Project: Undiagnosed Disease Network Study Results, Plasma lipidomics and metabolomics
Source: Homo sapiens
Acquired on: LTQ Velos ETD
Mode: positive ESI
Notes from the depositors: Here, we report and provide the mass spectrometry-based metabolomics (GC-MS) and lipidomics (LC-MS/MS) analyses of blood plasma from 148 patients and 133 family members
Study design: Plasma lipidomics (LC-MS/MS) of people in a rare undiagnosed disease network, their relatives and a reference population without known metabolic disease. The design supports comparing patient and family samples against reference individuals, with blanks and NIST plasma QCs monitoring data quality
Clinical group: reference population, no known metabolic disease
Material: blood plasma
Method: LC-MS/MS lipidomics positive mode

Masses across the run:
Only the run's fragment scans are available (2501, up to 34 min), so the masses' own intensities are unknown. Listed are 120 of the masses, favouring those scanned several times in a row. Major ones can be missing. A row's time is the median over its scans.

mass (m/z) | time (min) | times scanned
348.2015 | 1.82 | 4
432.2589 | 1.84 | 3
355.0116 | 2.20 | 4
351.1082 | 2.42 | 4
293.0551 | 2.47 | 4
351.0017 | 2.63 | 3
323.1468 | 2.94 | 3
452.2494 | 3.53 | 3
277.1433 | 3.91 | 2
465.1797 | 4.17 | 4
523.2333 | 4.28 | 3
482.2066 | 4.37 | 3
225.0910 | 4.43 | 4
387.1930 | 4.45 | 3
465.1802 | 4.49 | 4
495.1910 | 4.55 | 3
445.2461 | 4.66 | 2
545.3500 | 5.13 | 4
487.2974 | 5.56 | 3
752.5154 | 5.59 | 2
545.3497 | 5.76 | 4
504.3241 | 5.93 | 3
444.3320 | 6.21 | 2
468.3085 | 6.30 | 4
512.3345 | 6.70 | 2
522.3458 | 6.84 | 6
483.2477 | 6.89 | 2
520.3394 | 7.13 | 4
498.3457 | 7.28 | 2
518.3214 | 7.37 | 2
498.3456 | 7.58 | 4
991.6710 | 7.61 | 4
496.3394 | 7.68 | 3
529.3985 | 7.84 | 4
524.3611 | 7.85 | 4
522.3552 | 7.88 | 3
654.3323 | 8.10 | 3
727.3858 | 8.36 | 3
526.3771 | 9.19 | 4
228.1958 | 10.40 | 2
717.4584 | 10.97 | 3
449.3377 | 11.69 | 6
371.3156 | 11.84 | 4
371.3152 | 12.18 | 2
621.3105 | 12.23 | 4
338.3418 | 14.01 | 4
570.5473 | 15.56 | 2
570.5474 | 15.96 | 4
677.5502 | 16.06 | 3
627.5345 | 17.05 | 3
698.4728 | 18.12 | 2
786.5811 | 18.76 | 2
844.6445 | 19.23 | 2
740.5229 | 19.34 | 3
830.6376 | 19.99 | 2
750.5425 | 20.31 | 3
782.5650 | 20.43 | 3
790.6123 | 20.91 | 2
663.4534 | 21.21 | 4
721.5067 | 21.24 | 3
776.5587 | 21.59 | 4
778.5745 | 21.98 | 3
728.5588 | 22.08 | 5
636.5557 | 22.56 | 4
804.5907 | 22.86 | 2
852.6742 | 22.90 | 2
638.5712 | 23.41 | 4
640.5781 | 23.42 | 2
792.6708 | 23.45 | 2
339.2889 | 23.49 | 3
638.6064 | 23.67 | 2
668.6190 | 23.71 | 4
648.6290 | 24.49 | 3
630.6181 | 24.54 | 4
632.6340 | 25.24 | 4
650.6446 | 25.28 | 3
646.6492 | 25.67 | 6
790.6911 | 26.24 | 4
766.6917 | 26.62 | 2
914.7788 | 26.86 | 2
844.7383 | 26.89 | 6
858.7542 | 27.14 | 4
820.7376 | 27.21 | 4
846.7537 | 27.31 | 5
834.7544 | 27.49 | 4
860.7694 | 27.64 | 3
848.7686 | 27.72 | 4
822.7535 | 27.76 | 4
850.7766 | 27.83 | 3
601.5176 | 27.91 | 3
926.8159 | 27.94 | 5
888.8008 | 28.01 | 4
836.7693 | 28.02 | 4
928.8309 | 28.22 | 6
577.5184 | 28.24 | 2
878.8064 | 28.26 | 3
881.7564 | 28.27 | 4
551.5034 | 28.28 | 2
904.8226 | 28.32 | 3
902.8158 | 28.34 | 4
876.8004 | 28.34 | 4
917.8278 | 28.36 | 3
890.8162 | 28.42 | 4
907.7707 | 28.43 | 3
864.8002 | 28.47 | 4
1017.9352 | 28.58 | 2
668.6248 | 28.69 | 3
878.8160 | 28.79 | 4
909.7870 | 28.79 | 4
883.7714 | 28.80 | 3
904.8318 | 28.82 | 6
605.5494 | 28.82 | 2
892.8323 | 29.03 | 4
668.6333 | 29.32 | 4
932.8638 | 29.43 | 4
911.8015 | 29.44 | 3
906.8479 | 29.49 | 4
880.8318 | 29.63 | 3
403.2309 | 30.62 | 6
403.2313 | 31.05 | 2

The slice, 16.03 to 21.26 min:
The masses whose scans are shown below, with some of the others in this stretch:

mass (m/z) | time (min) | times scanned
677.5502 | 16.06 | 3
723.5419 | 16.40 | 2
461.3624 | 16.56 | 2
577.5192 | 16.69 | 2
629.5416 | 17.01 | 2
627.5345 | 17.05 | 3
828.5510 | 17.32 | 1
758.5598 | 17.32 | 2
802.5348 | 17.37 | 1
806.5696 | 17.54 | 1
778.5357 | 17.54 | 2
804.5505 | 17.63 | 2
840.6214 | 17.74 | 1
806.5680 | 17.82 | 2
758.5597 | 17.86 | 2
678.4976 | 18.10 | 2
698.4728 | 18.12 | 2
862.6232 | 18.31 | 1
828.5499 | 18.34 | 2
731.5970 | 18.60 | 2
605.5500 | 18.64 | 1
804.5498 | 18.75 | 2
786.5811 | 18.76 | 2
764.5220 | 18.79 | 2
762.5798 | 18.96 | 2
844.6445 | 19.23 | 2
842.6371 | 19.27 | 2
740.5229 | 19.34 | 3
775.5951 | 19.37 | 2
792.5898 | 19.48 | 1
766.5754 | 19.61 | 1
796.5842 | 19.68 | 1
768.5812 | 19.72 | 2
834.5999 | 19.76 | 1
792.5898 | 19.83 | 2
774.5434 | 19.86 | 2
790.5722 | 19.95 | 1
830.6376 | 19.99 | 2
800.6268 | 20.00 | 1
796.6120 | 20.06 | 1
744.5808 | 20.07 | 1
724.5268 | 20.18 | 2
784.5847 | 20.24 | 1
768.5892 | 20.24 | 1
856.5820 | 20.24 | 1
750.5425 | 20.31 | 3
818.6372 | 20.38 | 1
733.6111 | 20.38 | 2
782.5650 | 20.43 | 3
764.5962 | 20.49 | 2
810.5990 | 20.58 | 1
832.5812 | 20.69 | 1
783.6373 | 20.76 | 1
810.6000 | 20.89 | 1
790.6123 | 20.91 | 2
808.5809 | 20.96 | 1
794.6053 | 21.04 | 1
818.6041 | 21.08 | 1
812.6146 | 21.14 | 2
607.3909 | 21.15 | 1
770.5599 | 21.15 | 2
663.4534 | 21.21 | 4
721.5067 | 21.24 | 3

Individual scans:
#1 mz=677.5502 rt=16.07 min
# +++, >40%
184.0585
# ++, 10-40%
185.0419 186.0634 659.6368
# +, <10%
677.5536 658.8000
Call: Tentative composition C37H76N2O6P+. What was isolated is the M+2 isotope of that ion.

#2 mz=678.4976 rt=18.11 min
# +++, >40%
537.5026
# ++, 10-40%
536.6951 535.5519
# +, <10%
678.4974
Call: Reads as inorganic or metal-containing ion. A better scan would help confirm this.

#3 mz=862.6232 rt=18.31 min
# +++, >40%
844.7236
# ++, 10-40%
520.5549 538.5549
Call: The ion is C46H88NO13+. A better scan would help confirm this. Some main peaks are unassigned, so the spectrum may be mixed.

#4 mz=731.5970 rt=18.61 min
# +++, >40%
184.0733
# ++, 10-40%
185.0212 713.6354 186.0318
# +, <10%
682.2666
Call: Tentatively the lipid SM 36:2;O2 (C41H81N2O6P, [M+H]+). What was isolated is the M+2 isotope of that ion.

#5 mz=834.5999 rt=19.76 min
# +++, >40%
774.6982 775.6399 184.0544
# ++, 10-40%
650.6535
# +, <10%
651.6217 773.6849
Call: Tentative composition C48H85NO8P+. Some main peaks are unassigned, so the spectrum may be mixed.

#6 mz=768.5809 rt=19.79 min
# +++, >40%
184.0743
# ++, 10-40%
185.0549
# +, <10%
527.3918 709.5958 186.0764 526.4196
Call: Tentative composition C44H81NO7P+. What was isolated is the M+2 isotope of that ion.

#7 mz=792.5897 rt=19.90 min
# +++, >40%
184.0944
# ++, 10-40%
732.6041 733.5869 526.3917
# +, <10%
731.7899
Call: Tentative composition C46H83NO7P+.

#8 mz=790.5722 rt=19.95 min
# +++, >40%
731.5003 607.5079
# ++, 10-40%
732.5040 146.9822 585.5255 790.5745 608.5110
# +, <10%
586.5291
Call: Likely formula C44H82NO7P ([M+Na]+, ion C44H82NNaO7P+). Class: Glycerophospholipids.
Peak formulas, by exact mass:
- 790.5745 = C44H82NNaO7P+ (precursor)
- 731.5003 = C41H73NaO7P+ (C3H9N lost)
- 585.5255 = C39H69O3+
- 146.9822 = C2H5NaO4P+

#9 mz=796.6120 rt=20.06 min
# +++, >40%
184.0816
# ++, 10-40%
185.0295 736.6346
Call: Tentative composition C46H85NO7P+. What was isolated is the M+2 isotope of that ion.

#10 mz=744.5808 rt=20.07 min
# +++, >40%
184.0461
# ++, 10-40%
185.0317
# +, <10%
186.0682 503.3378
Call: Tentative composition C42H81NO7P+. What was isolated is the M+2 isotope of that ion.

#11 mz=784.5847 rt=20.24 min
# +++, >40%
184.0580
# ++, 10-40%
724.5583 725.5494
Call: Tentative composition C44H83NO8P+.

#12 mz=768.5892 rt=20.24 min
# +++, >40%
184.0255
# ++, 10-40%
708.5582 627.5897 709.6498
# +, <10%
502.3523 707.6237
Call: Tentative composition C44H83NO7P+. A better scan would help confirm this.

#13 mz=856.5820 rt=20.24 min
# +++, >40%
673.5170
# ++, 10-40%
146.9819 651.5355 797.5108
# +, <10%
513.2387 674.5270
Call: Tentatively the lipid PC 40:6 (C48H84NO8P, [M+Na]+).
Peak formulas, by exact mass:
- 797.5108 = C45H75NaO8P+ (C3H9N lost)
- 651.5355 = C43H71O4+
- 513.2387 = C27H39NaO6P+
- 146.9819 = C2H5NaO4P+

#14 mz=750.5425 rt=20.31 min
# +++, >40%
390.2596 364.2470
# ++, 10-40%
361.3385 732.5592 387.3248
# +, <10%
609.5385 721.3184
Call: Tentative composition C43H77NO7P+.

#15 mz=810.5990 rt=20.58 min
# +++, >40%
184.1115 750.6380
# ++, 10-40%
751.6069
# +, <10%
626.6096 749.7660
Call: Tentative composition C46H85NO8P+. Class: Glycerophospholipids.
Peak formulas, by exact mass:
- 626.6096 = C39H80NO4+
- 184.1115 = C13H14N+

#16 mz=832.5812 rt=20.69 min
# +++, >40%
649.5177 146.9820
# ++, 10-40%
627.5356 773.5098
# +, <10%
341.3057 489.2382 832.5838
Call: Tentatively the lipid PC 38:4 (C46H84NO8P, [M+Na]+).
Peak formulas, by exact mass:
- 832.5838 = C46H84NNaO8P+ (precursor)
- 773.5098 = C43H75NaO8P+ (C3H9N lost)
- 627.5356 = C41H71O4+
- 489.2382 = C25H39NaO6P+
- 341.3057 = C21H41O3+
- 146.9820 = C2H5NaO4P+

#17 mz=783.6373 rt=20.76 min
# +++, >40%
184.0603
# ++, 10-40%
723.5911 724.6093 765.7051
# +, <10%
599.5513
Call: Tentative composition C45H88N2O6P+. A better scan would help confirm this.

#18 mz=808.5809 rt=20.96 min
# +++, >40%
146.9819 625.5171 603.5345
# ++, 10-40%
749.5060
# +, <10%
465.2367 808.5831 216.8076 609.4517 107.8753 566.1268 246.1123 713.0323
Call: Tentative composition C44H84NNaO8P+.
Peak formulas, by exact mass:
- 808.5831 = C44H84NNaO8P+ (precursor)
- 465.2367 = C23H39NaO6P+
- 146.9819 = C2H5NaO4P+

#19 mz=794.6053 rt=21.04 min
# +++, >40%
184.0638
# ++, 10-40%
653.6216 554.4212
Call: Tentative composition C46H85NO7P+.

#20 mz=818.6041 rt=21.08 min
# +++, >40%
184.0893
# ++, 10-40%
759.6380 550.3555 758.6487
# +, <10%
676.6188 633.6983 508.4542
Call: Probably PC O-40:7, C48H84NO7P, as [M+H]+. A better scan would help confirm this.

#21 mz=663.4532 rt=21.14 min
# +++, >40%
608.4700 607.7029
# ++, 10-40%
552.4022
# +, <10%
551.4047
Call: The ion is C42H64O4P+. A better scan would help confirm this. Some main peaks are unassigned, so the spectrum may be mixed.

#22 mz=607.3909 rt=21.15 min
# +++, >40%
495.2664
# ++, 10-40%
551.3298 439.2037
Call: Likely formula C38H55O4P ([M+H]+, ion C38H56O4P+).
Structure candidates for C38H55O4P [M+H]+, most likely first:
- 0.16 CC(C)(C)c1ccc(OP(=O)(Oc2ccc(C(C)(C)C)cc2C(C)(C)C)Oc2ccc(C(C)(C)C)cc2C(C)(C)C)cc1 (in silico)
- 0.04 (2-tert-butylphenyl) bis(2,4-ditert-butylphenyl) phosphate, CC(C)(C)c1ccc(OP(=O)(Oc2ccccc2C(C)(C)C)Oc2ccc(C(C)(C)C)cc2C(C)(C)C)c(C(C)(C)C)c1
- 0.80 none of these
Peak formulas, by exact mass:
- 551.3298 = C34H48O4P+ (C4H8 lost)
- 495.2664 = C30H40O4P+
- 439.2037 = C26H32O4P+

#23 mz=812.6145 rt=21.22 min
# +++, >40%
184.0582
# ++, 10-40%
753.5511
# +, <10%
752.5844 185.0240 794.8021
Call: The ion is C46H87NO8P+. A better scan would help confirm this.

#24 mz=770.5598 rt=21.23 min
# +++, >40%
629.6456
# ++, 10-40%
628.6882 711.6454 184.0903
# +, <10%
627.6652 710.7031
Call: Tentative composition C43H79NO8P+. What was isolated is the M+2 isotope of that ion.

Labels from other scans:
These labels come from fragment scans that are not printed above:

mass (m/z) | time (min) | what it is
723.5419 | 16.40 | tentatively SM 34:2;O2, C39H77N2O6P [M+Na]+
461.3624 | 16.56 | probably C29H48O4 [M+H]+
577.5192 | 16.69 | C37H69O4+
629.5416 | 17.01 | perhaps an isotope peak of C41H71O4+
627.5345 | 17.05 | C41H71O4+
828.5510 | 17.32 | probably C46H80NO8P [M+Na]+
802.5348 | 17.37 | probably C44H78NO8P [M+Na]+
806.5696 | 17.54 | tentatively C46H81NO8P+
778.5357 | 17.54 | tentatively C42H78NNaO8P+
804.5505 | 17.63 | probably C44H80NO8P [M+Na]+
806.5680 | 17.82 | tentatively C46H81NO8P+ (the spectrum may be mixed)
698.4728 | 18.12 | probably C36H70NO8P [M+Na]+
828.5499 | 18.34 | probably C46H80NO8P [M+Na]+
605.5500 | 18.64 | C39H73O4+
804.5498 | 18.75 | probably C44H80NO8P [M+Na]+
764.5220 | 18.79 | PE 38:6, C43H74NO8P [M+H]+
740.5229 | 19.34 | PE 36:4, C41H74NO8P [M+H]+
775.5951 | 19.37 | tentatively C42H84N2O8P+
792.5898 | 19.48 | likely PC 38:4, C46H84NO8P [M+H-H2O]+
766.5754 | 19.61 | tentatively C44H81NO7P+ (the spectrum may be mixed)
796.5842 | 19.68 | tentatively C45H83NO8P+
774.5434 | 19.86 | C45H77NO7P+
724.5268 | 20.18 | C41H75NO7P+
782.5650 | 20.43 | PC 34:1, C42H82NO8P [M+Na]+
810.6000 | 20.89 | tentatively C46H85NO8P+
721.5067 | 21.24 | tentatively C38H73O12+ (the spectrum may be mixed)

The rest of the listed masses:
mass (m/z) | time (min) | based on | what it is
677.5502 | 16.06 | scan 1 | perhaps an isotope peak of C37H76N2O6P+
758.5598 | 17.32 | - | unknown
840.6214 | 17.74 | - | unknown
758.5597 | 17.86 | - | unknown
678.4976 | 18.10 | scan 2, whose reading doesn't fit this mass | unknown
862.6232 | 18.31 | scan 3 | probably C46H88NO13+ (the spectrum may be mixed)
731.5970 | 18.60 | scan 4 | perhaps an isotope peak of C41H82N2O6P+
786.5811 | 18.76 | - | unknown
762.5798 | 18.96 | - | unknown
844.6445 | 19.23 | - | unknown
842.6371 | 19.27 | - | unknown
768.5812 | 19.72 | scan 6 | perhaps an isotope peak of C44H81NO7P+
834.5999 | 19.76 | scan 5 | tentatively C48H85NO8P+ (the spectrum may be mixed)
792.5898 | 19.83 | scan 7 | tentatively C46H83NO7P+
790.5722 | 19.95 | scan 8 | probably C44H82NO7P [M+Na]+
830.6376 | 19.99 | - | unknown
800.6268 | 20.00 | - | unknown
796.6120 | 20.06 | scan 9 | perhaps an isotope peak of C46H85NO7P+
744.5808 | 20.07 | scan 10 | perhaps an isotope peak of C42H81NO7P+
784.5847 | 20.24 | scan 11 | tentatively C44H83NO8P+
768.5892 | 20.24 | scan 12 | tentatively C44H83NO7P+
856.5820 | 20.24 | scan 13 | tentatively PC 40:6, C48H84NO8P [M+Na]+
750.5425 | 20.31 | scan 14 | tentatively C43H77NO7P+
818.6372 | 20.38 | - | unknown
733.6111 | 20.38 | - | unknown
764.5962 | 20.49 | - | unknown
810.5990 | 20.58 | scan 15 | tentatively C46H85NO8P+
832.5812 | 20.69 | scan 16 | tentatively PC 38:4, C46H84NO8P [M+Na]+
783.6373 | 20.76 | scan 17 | tentatively C45H88N2O6P+
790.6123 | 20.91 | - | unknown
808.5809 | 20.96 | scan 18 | tentatively C44H84NNaO8P+
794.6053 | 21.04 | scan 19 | tentatively C46H85NO7P+
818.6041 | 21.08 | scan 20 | likely PC O-40:7, C48H84NO7P [M+H]+
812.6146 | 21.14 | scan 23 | probably C46H87NO8P+
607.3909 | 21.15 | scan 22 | probably C38H55O4P [M+H]+
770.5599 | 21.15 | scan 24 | perhaps an isotope peak of C43H79NO8P+
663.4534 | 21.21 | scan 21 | probably C42H64O4P+ (the spectrum may be mixed)